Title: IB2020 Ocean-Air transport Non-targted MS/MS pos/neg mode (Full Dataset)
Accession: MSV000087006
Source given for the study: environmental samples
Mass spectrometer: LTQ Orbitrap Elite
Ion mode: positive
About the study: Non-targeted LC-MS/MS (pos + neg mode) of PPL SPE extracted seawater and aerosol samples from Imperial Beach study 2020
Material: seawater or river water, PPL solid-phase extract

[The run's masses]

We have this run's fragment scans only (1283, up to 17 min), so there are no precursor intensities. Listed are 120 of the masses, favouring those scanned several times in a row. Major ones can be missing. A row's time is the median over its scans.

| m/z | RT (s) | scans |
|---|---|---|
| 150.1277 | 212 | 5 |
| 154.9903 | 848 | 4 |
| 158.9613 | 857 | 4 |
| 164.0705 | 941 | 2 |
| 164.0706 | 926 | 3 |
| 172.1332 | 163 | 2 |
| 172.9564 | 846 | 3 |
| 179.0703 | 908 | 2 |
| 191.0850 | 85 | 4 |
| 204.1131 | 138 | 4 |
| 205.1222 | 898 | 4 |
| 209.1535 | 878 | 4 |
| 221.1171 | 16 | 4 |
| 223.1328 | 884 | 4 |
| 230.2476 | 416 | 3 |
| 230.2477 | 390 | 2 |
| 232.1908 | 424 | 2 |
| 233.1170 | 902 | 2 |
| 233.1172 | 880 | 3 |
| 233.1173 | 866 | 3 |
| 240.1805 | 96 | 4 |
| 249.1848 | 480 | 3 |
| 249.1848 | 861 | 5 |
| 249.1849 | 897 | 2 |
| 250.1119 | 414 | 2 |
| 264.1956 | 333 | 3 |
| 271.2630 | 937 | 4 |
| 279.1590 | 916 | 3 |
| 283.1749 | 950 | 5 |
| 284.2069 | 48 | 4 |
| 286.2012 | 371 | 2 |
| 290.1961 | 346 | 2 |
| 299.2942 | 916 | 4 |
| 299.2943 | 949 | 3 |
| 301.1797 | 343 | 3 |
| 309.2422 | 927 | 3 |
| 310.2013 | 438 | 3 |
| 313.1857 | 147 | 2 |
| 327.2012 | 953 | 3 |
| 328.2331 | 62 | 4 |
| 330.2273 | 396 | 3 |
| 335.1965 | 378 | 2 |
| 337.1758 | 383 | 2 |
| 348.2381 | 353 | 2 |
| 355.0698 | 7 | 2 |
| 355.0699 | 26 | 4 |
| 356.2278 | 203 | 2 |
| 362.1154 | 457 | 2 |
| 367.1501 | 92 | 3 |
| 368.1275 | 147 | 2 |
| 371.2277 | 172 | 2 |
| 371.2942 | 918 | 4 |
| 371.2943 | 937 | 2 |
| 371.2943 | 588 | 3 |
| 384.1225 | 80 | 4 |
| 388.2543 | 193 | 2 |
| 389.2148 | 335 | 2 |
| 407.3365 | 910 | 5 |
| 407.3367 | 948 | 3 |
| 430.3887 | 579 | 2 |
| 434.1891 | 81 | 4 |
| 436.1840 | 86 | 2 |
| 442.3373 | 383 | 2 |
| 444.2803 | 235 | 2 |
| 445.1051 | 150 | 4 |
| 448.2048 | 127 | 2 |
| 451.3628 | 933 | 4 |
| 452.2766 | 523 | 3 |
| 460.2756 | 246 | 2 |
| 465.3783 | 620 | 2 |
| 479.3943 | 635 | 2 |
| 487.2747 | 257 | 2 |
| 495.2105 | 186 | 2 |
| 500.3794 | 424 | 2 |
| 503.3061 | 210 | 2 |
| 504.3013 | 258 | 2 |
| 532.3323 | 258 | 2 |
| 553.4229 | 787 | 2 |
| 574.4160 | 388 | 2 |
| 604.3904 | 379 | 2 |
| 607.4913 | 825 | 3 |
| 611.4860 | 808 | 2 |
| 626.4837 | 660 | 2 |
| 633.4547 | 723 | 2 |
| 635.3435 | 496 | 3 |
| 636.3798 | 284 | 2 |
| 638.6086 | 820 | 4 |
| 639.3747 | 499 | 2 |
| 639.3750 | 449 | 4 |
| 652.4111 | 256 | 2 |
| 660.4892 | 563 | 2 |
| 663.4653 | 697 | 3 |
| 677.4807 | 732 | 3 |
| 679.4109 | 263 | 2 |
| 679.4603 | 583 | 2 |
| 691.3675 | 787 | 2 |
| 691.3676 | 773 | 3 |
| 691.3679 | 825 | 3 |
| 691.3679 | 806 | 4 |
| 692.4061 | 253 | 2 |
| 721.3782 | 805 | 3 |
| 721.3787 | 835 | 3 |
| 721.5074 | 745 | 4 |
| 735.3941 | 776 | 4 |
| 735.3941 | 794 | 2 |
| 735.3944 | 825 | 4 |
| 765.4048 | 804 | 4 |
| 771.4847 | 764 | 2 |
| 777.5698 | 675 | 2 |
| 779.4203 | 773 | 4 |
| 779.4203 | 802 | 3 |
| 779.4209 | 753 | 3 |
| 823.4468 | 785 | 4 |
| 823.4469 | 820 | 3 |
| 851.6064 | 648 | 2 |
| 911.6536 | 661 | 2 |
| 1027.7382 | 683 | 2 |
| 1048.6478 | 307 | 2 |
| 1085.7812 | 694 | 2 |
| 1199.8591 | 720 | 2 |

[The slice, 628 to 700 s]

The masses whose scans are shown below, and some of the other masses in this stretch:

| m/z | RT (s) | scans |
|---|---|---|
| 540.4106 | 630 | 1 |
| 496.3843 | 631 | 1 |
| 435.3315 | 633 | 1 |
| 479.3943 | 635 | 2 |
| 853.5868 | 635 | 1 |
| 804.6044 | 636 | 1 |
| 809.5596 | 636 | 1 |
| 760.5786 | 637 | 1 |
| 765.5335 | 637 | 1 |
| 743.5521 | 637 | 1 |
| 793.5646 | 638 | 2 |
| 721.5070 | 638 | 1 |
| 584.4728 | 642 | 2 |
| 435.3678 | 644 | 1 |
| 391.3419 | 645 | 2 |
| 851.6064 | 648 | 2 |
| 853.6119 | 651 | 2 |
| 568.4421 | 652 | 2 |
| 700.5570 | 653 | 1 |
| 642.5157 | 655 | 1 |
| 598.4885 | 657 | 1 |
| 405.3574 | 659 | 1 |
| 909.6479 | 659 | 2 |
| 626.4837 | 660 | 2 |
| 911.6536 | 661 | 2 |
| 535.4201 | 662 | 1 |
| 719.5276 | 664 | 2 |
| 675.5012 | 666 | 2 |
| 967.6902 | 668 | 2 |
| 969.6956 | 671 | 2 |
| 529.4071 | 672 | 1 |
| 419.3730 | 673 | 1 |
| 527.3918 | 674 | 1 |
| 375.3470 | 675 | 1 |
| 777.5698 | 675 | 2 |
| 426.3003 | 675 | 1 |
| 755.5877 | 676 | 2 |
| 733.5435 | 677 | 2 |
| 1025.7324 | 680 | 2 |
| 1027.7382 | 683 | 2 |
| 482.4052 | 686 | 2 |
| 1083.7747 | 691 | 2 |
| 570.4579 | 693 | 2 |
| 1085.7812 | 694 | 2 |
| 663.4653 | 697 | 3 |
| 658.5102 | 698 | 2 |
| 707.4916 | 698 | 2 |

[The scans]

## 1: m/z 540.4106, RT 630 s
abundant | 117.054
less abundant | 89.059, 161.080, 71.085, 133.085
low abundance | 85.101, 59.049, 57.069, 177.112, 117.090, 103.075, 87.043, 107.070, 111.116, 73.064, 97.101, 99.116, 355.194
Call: Likely CCCCCCCCCCCCOCCOCCOCCOCCOCCOCCOCC(=O)OC or a close isomer (C27H54O9, [M+NH4]+). (p = 0.75). Class: Carboxylic acids and derivatives.
Annotated peaks:
- 161.080: C7H13O4+
- 133.085: C6H13O3+
- 117.054: C5H9O3+
- 89.059: C4H9O2+
- 85.101: C6H13+
- 71.085: C5H11+
- 59.049: C3H7O+

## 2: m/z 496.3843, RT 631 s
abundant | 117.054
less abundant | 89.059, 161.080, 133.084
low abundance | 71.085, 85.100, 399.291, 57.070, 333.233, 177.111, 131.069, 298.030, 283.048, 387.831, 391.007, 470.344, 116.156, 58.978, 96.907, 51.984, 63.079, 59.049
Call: Likely CCCCCCCCCCCCOCCOCCOCCOCCOCCOCC(=O)OC or a close isomer (C25H50O8, [M+NH4]+). (p = 0.71). Class: Carboxylic acids and derivatives.
Annotated peaks:
- 161.080: C7H13O4+
- 133.084: C6H13O3+
- 117.054: C5H9O3+
- 89.059: C4H9O2+
- 85.100: C6H13+
- 71.085: C5H11+
- 57.070: C4H9+

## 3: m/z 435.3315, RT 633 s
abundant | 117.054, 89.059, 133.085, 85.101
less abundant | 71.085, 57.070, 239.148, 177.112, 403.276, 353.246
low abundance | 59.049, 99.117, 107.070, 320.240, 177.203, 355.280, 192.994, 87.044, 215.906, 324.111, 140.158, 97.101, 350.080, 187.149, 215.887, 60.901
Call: Ion C23H47O7+, likely [M+H]+ of C23H46O7; structure open. (p = 0.95).
Annotated peaks:
- 239.148: C10H23O6+
- 177.112: C8H17O4+
- 133.085: C6H13O3+
- 117.054: C5H9O3+
- 107.070: C4H11O3+
- 99.117: C7H15+
- 97.101: C7H13+
- 89.059: C4H9O2+
- 87.044: C4H7O2+
- 85.101: C6H13+
- 71.085: C5H11+
- 59.049: C3H7O+
- 57.070: C4H9+

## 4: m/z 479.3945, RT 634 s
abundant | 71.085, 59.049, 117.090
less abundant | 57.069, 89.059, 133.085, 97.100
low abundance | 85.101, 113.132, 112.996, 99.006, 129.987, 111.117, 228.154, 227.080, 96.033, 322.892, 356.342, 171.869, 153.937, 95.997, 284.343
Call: Ion C26H55O7+, likely [M+H]+ of C26H54O7; structure open. (p = 0.95). Class: Organooxygen compounds.
Annotated peaks:
- 117.090: C6H13O2+
- 113.132: C8H17+
- 97.100: C7H13+
- 85.101: C6H13+
- 71.085: C5H11+
- 59.049: C3H7O+
- 57.069: C4H9+
Chance of each structure for C26H54O7 [M+H]+:
- CCCCCCCCOCC(C)OCC(C)OCC(C)OCC(C)OCC(C)OCC(C)O (in silico) (0.10)
- CCCCC(CC)COCC(C)OCC(C)OCC(C)OCC(C)OCC(C)OCC(C)O (in silico) (0.07)
- CCCCCCCCOC(C)COC(C)COC(C)COC(C)COC(C)COC(C)CO (0.05)
- none of these (0.78)

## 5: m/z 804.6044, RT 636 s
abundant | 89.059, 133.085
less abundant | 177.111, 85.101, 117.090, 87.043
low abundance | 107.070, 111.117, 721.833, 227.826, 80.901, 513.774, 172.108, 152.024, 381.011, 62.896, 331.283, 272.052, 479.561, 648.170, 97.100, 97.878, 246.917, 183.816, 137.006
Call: Ion C40H86NO14+, likely [M+NH4]+ of C40H82O14; structure open. (p = 0.90). Class: Organooxygen compounds.
Annotated peaks:
- 177.111: C8H17O4+
- 133.085: C6H13O3+
- 117.090: C6H13O2+
- 111.117: C8H15+
- 107.070: C4H11O3+
- 89.059: C4H9O2+
- 87.043: C4H7O2+
- 85.101: C6H13+
Chance of each structure for C40H82O14 [M+NH4]+:
- CCCCCCCCCCCCCCOCCOCCOCCOCCOCCOCCOCCOCCOCCOCCOCCOCCOCCO (0.49)
- none of these (0.51)

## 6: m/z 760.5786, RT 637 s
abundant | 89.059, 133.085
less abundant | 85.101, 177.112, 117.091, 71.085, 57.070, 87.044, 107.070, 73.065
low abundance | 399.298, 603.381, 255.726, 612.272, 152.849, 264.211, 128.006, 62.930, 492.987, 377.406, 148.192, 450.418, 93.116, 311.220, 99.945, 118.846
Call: Ion C38H82NO13+, likely [M+NH4]+ of C38H78O13; structure open. (p = 0.81).
Annotated peaks:
- 311.220: C18H31O4+
- 177.112: C8H17O4+
- 133.085: C6H13O3+
- 117.091: C6H13O2+
- 107.070: C4H11O3+
- 89.059: C4H9O2+
- 87.044: C4H7O2+
- 85.101: C6H13+
- 73.065: C4H9O+
- 71.085: C5H11+
- 57.070: C4H9+
Chance of each structure for C38H78O13 [M+NH4]+:
- CCCCCCCCCCCCCCOCCOCCOCCOCCOCCOCCOCCOCCOCCOCCOCCOCCO (0.43)
- CCCCCCCCOCCOCCOCCOCCOCCOCCOCCOCCOCCOCCOCCOCCOCCCCCC (0.03)
- none of these (0.54)

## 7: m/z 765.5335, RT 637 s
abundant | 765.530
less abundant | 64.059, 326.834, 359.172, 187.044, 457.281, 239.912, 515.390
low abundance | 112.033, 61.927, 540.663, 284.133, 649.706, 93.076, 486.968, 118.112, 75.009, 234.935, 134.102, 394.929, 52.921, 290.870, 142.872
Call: Appears at about the same time as scan 6, and the two masses fit one molecule, C38H78O13, as [M+NH4]+ there and [M+Na]+ here. So this ion is probably C38H78NaO13+.

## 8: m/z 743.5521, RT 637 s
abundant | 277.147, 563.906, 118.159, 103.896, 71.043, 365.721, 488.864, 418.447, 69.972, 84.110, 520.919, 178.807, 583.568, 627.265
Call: Ion formula probably C38H79O13+. Another ion of the same compound would help confirm this.

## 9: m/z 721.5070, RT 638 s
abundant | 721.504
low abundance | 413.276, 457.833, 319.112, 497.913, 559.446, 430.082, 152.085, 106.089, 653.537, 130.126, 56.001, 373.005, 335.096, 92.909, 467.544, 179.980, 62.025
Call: Ion formula probably C36H74NaO12+. Another ion of the same compound would help confirm this.

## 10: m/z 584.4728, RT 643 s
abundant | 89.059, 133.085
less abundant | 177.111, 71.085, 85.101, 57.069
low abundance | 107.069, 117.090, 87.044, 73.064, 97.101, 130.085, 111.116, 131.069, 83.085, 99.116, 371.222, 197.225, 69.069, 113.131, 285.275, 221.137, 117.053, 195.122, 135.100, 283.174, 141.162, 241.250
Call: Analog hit: Polidocanol | CCCCCCCCCCCCOCCOCCOCCOCCOCCOCCOCCOCCOCCO | [M+NH4]+ | delta -15.9949 | -O. Formula C30H62O9, [M+NH4]+. Probably one oxygen fewer (a deoxy form); the site is not known. The formula is firmer than the structure.
Annotated peaks:
- 283.174: C12H27O7+
- 221.137: C10H21O5+
- 197.225: C14H29+
- 195.122: C8H19O5+
- 177.111: C8H17O4+
- 135.100: C6H15O3+
- 133.085: C6H13O3+
- 131.069: C6H11O3+
- 117.090: C6H13O2+
- 113.131: C8H17+
- 111.116: C8H15+
- 107.069: C4H11O3+
- 99.116: C7H15+
- 97.101: C7H13+
- 89.059: C4H9O2+
- 87.044: C4H7O2+
- 85.101: C6H13+
- 83.085: C6H11+
- 73.064: C4H9O+
- 71.085: C5H11+
- 69.069: C5H9+
- 57.069: C4H9+

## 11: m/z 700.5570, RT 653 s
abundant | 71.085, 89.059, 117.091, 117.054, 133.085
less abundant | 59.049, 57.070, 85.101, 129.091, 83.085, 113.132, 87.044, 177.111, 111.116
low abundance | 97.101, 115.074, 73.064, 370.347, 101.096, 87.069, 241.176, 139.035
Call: Ion C36H78NO11+, likely [M+NH4]+ of C36H74O11; structure open. (p = 0.90). Class: Organooxygen compounds.
Annotated peaks:
- 177.111: C8H17O4+
- 133.085: C6H13O3+
- 129.091: C7H13O2+
- 117.091: C6H13O2+
- 117.054: C5H9O3+
- 113.132: C8H17+
- 111.116: C8H15+
- 101.096: C6H13O+
- 97.101: C7H13+
- 89.059: C4H9O2+
- 87.044: C4H7O2+
- 85.101: C6H13+
- 83.085: C6H11+
- 73.064: C4H9O+
- 71.085: C5H11+
- 59.049: C3H7O+
- 57.070: C4H9+
Chance of each structure for C36H74O11 [M+NH4]+:
- CCCCCCCCOCC(C)OCC(C)OCC(C)OCC(C)OCC(C)OCC(C)OCC(C)OCC(C)OCCOCCO (in silico) (0.11)
- none of these (0.89)

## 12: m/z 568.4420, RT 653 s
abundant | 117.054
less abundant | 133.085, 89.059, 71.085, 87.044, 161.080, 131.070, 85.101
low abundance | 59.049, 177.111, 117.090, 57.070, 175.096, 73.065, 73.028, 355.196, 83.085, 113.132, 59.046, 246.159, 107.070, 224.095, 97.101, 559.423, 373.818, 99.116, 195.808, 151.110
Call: Ion C29H62NO9+, likely [M+NH4]+ of C29H58O9; structure open. (p = 0.97).
Annotated peaks:
- 177.111: C8H17O4+
- 175.096: C8H15O4+
- 161.080: C7H13O4+
- 133.085: C6H13O3+
- 131.070: C6H11O3+
- 117.090: C6H13O2+
- 117.054: C5H9O3+
- 89.059: C4H9O2+
- 87.044: C4H7O2+
- 85.101: C6H13+
- 71.085: C5H11+
- 59.049: C3H7O+
- 57.070: C4H9+

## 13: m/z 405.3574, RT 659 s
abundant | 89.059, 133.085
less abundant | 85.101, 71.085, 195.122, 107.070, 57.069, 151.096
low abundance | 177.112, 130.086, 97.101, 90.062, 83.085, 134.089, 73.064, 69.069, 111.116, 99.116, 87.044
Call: Ion C23H49O5+, likely [M+H]+ of C23H48O5; structure open. (p = 0.99). Class: Organooxygen compounds.
Annotated peaks:
- 195.122: C8H19O5+
- 151.096: C6H15O4+
- 107.070: C4H11O3+
- 85.101: C6H13+
- 71.085: C5H11+
- 57.069: C4H9+

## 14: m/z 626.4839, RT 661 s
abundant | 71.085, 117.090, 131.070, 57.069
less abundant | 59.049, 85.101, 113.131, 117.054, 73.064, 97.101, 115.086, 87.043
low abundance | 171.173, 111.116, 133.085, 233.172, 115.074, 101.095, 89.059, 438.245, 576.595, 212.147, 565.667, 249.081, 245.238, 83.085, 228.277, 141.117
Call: Ion C32H68NO10+, likely [M+NH4]+ of C32H64O10; structure open. (p = 0.74).
Annotated peaks:
- 171.173: C11H23O+
- 133.085: C6H13O3+
- 131.070: C6H11O3+
- 117.090: C6H13O2+
- 117.054: C5H9O3+
- 115.074: C6H11O2+
- 113.131: C8H17+
- 111.116: C8H15+
- 101.095: C6H13O+
- 97.101: C7H13+
- 89.059: C4H9O2+
- 87.043: C4H7O2+
- 85.101: C6H13+
- 73.064: C4H9O+
- 71.085: C5H11+
- 59.049: C3H7O+
- 57.069: C4H9+

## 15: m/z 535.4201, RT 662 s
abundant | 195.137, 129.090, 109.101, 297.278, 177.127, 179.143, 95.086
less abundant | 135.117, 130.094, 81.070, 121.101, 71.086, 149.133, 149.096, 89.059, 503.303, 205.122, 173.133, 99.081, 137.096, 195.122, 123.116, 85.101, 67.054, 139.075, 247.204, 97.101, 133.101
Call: Ion formula probably C29H59O8+. Another ion of the same compound would help confirm this. (p = 0.70).
Annotated peaks:
- 297.278: C19H37O2+
- 247.204: C17H27O+
- 195.137: C12H19O2+
- 195.122: C8H19O5+
- 179.143: C12H19O+
- 177.127: C12H17O+
- 173.133: C13H17+
- 149.133: C11H17+
- 149.096: C10H13O+
- 139.075: C8H11O2+
- 137.096: C9H13O+
- 135.117: C10H15+
- 133.101: C10H13+
- 129.090: C7H13O2+
- 123.116: C9H15+
- 121.101: C9H13+
- 109.101: C8H13+
- 99.081: C6H11O+
- 97.101: C7H13+
- 95.086: C7H11+
- 85.101: C6H13+
- 81.070: C6H9+
- 71.086: C5H11+
- 67.054: C5H7+

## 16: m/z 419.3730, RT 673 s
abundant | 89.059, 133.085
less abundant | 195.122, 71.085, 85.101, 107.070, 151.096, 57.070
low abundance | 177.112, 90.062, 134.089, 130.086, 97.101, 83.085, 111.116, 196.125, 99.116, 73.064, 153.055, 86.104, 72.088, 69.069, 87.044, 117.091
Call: Ion C24H51O5+, likely [M+H]+ of C24H50O5; structure open. (p = 0.97). Class: Organooxygen compounds.
Annotated peaks:
- 195.122: C8H19O5+
- 151.096: C6H15O4+
- 107.070: C4H11O3+
- 85.101: C6H13+
- 71.085: C5H11+
- 57.070: C4H9+
Chance of each structure for C24H50O5 [M+H]+:
- 2-[2-[2-(2-hexadecoxyethoxy)ethoxy]ethoxy]ethanol, CCCCCCCCCCCCCCCCOCCOCCOCCOCCO (0.49)
- none of these (0.51)

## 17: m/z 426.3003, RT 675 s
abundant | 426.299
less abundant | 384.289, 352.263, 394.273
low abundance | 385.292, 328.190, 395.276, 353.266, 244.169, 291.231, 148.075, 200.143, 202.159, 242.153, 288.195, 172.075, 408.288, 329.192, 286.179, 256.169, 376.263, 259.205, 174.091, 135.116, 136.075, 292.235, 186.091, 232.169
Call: Ion C27H40NO3+, likely [M+H]+ of C27H39NO3; structure open. (p = 0.80).
Annotated peaks:
- 426.299: C27H40NO3+ (precursor)
- 408.288: C27H38NO2+
- 394.273: C26H36NO2+
- 384.289: C25H38NO2+
- 352.263: C24H34NO+
- 328.190: C20H26NO3+
- 291.231: C19H31O2+
- 288.195: C18H26NO2+
- 244.169: C16H22NO+
- 242.153: C16H20NO+
- 202.159: C14H20N+
- 200.143: C14H18N+
- 172.075: C11H10NO+
- 148.075: C9H10NO+

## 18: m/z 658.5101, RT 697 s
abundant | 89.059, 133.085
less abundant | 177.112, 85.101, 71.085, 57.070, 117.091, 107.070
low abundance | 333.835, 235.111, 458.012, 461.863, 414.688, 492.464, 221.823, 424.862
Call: Ion C33H72NO11+, likely [M+NH4]+ of C33H68O11; structure open. (p = 0.74). Class: Organooxygen compounds.
Annotated peaks:
- 235.111: C17H15O+
- 177.112: C8H17O4+
- 133.085: C6H13O3+
- 117.091: C6H13O2+
- 107.070: C4H11O3+
- 89.059: C4H9O2+
- 85.101: C6H13+
- 71.085: C5H11+
- 57.070: C4H9+
Chance of each structure for C33H68O11 [M+NH4]+:
- C13-Alcohol-10-ethoxylate, CCCCCCCCCCCCCOCCOCCOCCOCCOCCOCCOCCOCCOCCOCCO (0.22)
- CCCCCCCCCCCC(C)OCCOCCOCCOCCOCCOCCOCCOCCOCCOCCO (0.20)
- CC(C)CCCCCCCCCCOCCOCCOCCOCCOCCOCCOCCOCCOCCOCCO (0.05)
- none of these (0.53)

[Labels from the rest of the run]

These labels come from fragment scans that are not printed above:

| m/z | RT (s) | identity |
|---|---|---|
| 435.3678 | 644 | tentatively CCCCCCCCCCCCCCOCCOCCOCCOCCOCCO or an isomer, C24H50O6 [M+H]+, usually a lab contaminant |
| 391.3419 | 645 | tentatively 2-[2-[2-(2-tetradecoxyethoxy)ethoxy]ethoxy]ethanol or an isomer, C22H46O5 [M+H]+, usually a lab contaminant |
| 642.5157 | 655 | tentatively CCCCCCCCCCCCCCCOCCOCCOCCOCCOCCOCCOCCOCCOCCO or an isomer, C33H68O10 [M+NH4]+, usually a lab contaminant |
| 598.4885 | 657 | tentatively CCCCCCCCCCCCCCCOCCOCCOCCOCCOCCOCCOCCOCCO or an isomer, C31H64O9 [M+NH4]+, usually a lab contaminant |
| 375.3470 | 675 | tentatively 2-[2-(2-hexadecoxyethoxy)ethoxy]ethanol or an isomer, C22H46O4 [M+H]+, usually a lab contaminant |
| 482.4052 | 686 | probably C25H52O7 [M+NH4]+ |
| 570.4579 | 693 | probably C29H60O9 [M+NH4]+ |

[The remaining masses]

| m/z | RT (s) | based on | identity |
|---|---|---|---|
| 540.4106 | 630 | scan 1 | likely CCCCCCCCCCCCOCCOCCOCCOCCOCCOCCOCC(=O)OC or an isomer, C27H54O9 [M+NH4]+, usually a lab contaminant |
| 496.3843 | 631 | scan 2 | likely CCCCCCCCCCCCOCCOCCOCCOCCOCCOCC(=O)OC or an isomer, C25H50O8 [M+NH4]+, usually a lab contaminant |
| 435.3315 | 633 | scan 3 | probably C23H46O7 [M+H]+ |
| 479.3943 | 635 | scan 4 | probably C26H54O7 [M+H]+, in a PEG-type series, so probably a contaminant |
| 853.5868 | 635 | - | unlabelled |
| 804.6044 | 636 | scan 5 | probably C40H82O14 [M+NH4]+ |
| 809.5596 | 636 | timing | probably [M+Na]+ of the molecule that gives 804.6044 (C40H82O14) |
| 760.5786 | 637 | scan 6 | probably C38H78O13 [M+NH4]+ |
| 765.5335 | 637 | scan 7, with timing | probably [M+Na]+ of the molecule that gives 760.5786 (C38H78O13) |
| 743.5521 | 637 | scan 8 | tentatively C38H79O13+ |
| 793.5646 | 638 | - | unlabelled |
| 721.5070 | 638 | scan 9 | tentatively C36H74NaO12+ |
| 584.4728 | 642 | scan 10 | probably C30H62O9 [M+NH4]+ |
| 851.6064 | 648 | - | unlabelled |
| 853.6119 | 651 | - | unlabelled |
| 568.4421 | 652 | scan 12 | probably C29H58O9 [M+NH4]+ |
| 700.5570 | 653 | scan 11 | probably C36H74O11 [M+NH4]+ |
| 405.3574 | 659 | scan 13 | probably C23H48O5 [M+H]+ |
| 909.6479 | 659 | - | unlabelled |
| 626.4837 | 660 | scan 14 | probably C32H64O10 [M+NH4]+ |
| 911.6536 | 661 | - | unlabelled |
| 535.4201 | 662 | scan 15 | tentatively C29H59O8+ |
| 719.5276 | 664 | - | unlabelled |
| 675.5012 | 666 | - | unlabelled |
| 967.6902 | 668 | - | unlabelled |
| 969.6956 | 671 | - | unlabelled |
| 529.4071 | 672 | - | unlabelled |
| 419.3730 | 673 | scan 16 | probably C24H50O5 [M+H]+ |
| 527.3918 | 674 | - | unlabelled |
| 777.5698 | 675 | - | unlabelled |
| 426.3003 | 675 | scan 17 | probably C27H39NO3 [M+H]+ |
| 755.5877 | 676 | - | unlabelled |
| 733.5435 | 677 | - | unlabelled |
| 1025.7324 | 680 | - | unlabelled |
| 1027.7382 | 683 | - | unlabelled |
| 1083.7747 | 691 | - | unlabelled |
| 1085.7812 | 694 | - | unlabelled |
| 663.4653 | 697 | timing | probably [M+Na]+ of the molecule that gives 658.5102 (C33H68O11) |
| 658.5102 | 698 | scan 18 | probably C33H68O11 [M+NH4]+ |
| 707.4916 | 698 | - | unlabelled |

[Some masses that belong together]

- At 636 s, 2 masses probably come from one molecule, C40H82O14: 804.6044 [M+NH4]+ and 809.5596 [M+Na]+.
- At 637 s, 2 masses probably come from one molecule, C38H78O13: 760.5786 [M+NH4]+ and 765.5335 [M+Na]+.
- At 698 s, 2 masses probably come from one molecule, C33H68O11: 658.5102 [M+NH4]+ and 663.4653 [M+Na]+.